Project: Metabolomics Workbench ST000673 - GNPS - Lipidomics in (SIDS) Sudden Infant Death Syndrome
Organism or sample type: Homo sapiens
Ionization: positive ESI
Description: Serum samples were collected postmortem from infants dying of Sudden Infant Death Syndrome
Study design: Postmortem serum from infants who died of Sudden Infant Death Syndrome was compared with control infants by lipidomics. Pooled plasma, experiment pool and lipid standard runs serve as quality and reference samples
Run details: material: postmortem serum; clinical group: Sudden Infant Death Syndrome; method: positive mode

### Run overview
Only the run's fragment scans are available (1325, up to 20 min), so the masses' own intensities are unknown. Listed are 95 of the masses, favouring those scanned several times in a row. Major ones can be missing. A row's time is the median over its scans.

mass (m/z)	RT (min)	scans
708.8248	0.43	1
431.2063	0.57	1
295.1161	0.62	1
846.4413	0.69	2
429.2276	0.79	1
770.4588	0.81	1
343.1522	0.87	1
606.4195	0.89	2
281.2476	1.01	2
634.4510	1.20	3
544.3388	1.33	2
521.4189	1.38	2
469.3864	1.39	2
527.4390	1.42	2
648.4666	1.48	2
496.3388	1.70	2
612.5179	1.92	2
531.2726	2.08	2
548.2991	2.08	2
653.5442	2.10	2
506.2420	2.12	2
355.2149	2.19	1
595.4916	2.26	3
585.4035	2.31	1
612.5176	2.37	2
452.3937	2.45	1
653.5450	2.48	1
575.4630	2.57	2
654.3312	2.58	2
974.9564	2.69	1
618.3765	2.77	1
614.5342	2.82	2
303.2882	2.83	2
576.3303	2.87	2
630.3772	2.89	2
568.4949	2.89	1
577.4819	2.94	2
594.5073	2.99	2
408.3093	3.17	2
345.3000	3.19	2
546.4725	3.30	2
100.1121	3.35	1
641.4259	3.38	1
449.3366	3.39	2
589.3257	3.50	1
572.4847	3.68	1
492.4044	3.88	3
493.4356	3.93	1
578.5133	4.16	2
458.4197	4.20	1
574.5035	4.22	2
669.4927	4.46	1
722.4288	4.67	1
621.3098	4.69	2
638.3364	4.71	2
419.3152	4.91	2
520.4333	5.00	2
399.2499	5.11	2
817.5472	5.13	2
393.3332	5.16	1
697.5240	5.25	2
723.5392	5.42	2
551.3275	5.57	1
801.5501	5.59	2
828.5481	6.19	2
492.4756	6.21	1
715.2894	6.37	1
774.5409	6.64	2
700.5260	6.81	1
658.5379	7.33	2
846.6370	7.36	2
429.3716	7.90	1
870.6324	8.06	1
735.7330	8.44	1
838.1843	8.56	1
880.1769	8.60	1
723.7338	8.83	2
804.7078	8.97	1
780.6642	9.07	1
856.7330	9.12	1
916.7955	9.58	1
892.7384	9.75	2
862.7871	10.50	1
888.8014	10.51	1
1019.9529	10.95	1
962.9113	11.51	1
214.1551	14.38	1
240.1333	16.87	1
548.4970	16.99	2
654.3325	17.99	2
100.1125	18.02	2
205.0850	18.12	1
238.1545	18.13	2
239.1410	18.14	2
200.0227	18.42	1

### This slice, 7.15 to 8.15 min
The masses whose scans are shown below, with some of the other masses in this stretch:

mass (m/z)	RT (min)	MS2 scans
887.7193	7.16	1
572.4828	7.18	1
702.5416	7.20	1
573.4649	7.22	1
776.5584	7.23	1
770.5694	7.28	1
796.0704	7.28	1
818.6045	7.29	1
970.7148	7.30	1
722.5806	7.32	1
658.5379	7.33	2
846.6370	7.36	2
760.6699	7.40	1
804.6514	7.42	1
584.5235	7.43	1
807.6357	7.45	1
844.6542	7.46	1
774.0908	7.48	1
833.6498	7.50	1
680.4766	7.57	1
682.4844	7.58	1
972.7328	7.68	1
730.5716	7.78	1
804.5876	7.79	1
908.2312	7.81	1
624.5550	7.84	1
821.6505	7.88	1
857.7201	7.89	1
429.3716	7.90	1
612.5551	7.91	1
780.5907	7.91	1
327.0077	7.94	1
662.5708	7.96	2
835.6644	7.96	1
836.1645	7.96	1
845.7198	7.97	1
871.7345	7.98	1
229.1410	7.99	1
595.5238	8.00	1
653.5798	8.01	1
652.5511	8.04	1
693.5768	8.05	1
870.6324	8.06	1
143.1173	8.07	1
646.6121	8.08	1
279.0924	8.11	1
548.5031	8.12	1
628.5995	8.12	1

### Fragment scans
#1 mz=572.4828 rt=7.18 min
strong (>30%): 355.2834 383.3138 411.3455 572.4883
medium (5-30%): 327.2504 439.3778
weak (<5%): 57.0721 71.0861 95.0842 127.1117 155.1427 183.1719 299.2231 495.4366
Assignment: Likely formula C33H62O6 ([M+NH4]+, ion C33H66NO6+). Estimated probability 0.97. Likely class: Glycerolipids.

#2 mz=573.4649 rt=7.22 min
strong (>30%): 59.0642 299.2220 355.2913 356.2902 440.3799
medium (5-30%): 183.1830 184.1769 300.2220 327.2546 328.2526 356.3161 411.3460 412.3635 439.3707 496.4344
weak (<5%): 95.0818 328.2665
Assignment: Best ion formula, uncertain: C35H66KO3+. This ion alone may not settle the call.

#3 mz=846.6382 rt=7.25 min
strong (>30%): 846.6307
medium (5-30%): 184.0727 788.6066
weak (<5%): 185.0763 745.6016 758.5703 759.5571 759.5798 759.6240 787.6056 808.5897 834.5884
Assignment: Level 3: PC O-42:7 | C50H88NO7P | [M+H]+.

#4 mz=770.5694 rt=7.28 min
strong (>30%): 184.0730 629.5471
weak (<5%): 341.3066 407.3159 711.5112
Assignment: Ion formula C43H81NO8P+; adduct and structure open. Estimated probability 1.00. Likely class: Glycerophospholipids.

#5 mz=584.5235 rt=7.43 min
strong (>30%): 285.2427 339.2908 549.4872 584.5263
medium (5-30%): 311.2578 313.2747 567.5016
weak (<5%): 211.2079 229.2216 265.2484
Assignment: Lipid: DG 14:0_18:1 (C35H66O5, [M+NH4]+). Double-bond positions are not determined.

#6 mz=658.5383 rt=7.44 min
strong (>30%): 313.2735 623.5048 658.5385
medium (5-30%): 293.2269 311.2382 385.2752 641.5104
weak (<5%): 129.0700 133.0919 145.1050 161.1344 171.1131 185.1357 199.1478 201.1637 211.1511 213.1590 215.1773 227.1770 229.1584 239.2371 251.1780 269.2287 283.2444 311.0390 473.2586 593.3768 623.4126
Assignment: The fragments point to diacylglycerol: DG 16:0_22:6, C41H68O5, [M+NH4]+.

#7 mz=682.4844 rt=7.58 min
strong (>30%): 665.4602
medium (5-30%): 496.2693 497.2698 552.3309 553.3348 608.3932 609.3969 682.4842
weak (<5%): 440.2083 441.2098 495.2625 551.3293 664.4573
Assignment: Mass differences fit NH3 to 665.4602. Best ion formula, uncertain: C42H67NO4P+. The selected precursor is its M+2 isotope peak. Estimated probability 0.60.

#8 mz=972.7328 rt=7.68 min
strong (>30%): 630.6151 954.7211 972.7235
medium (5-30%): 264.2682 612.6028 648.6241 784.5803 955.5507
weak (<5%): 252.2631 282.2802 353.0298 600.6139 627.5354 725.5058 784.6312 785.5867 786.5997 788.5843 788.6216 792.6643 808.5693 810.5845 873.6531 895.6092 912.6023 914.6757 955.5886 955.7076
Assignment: Tentative: Hex2Cer 18:1;O2/24:1 (C54H101NO13, [M+H]+). Compound class: dihexosylceramide.

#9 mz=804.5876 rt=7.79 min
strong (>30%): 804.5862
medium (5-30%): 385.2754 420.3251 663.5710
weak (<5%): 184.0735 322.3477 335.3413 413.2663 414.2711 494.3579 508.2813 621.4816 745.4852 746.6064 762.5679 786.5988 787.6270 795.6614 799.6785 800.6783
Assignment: Ion formula C47H83NO7P+; adduct and structure open. Estimated probability 0.95. Likely class: Glycerophospholipids.

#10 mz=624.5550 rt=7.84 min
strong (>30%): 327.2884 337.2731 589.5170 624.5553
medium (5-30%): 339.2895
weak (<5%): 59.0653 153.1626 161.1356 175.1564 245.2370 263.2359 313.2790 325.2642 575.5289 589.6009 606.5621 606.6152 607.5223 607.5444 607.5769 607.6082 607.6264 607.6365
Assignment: [M+NH4]+ of DG 17:0_18:2, C38H70O5 (rule-based lipid annotation).

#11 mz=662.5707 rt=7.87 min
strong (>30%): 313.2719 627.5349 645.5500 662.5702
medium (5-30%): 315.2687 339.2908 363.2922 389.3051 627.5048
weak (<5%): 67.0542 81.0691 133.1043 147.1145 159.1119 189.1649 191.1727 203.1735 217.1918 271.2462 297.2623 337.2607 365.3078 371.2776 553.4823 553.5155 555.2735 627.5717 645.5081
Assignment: Fragments are those of a diacylglycerol. Mass fits DG 38:4, C41H72O5, as [M+NH4]+. Sum composition; the individual chains are not resolved.

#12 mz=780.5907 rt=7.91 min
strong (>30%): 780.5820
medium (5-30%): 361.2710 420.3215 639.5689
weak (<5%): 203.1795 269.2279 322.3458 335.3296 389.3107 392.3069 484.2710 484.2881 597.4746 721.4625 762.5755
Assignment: Level 3: C45H82NO7P | [M+H]+ | PE O-40:5 or isomer. Class: ether phosphatidylethanolamine.

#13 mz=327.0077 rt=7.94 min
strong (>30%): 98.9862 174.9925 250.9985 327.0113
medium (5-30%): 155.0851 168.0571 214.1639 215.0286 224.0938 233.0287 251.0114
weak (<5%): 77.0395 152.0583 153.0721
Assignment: Ion formula C9H19Cl3O4P+; adduct and structure open. A better scan would help confirm this.

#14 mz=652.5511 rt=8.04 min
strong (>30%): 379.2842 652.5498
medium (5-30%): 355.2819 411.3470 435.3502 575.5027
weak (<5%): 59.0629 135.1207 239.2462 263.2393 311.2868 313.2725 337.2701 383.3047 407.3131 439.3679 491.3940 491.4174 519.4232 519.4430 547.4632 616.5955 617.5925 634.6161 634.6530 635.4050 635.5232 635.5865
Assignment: Lipid: TG 36:2 (C39H70O6, [M+NH4]+).

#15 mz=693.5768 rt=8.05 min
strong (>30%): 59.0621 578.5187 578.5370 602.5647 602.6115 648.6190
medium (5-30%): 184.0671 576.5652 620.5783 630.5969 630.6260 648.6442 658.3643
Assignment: Ion formula C41H77N2O6+; adduct and structure open. This ion alone may not settle the call.

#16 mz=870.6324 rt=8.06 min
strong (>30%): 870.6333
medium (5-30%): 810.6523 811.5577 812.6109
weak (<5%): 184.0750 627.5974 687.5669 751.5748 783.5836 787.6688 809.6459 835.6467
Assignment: Mass differences fit C3H9N to 811.5577. Likely formula C50H90NO7P ([M+Na]+, ion C50H90NNaO7P+). Estimated probability 0.89. Likely class: Glycerophospholipids.

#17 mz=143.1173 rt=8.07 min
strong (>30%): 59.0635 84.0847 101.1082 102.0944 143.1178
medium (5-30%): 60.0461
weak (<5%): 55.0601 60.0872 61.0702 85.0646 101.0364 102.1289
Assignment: Best ion formula, uncertain: C7H15N2O+. This ion alone may not settle the call.

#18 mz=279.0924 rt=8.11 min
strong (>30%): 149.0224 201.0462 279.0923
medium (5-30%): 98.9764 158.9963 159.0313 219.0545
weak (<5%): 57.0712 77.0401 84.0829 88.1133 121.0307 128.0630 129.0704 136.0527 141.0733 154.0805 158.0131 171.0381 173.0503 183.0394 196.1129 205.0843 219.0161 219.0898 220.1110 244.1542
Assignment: Mass differences fit C6H6 to 201.0462. Ion formula C18H16OP+; adduct and structure open.

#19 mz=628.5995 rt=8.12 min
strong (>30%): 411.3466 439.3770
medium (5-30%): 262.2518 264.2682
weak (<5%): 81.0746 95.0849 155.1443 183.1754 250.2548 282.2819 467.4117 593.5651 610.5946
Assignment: Ion formula C42H78NO2+; adduct and structure open. A better scan would help confirm this. Some main peaks are unassigned, so the spectrum may be mixed.

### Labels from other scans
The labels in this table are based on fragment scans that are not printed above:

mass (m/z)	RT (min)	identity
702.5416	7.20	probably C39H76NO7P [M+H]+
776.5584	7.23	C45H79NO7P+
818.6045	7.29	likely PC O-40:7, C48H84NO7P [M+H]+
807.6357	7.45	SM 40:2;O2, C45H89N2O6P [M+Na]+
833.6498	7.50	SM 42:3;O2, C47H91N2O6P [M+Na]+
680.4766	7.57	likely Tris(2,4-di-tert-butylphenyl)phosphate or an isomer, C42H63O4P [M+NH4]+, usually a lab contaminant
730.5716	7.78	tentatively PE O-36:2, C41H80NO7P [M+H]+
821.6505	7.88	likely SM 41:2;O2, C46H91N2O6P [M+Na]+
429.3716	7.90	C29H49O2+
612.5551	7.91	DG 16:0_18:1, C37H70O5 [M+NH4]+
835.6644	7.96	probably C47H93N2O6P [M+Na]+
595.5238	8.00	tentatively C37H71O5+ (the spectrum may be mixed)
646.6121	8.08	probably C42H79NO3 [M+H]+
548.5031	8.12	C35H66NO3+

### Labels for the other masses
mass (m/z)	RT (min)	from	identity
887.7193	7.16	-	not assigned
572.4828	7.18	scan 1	probably C33H62O6 [M+NH4]+
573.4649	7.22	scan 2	tentatively C35H66KO3+
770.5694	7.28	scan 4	C43H81NO8P+
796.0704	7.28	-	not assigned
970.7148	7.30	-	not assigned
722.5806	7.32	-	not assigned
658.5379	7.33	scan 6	DG 16:0_22:6, C41H68O5 [M+NH4]+
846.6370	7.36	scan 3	PC O-42:7, C50H88NO7P [M+H]+
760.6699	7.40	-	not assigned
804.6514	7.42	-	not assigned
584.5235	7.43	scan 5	DG 14:0_18:1, C35H66O5 [M+NH4]+
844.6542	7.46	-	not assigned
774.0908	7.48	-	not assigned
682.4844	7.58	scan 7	perhaps an isotope peak of C42H67NO4P+
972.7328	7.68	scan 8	tentatively Hex2Cer 18:1;O2/24:1 or an isomer, C54H101NO13 [M+H]+
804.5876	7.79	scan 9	C47H83NO7P+
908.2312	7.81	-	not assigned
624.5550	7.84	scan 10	DG 17:0_18:2, C38H70O5 [M+NH4]+
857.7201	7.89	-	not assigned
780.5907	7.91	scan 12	tentatively PE O-40:5 or an isomer, C45H82NO7P [M+H]+
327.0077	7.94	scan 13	probably C9H19Cl3O4P+
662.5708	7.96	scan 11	DG 38:4, C41H72O5 [M+NH4]+
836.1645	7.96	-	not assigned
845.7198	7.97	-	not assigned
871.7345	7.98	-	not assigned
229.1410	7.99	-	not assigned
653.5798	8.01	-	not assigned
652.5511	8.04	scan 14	TG 36:2, C39H70O6 [M+NH4]+
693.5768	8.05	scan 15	probably C41H77N2O6+
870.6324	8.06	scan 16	probably C50H90NO7P [M+Na]+
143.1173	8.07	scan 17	tentatively C7H15N2O+
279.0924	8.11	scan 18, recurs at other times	probably C18H16OP+ (perhaps background, or a peak's tail)
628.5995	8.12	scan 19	probably C42H78NO2+ (the spectrum may be mixed)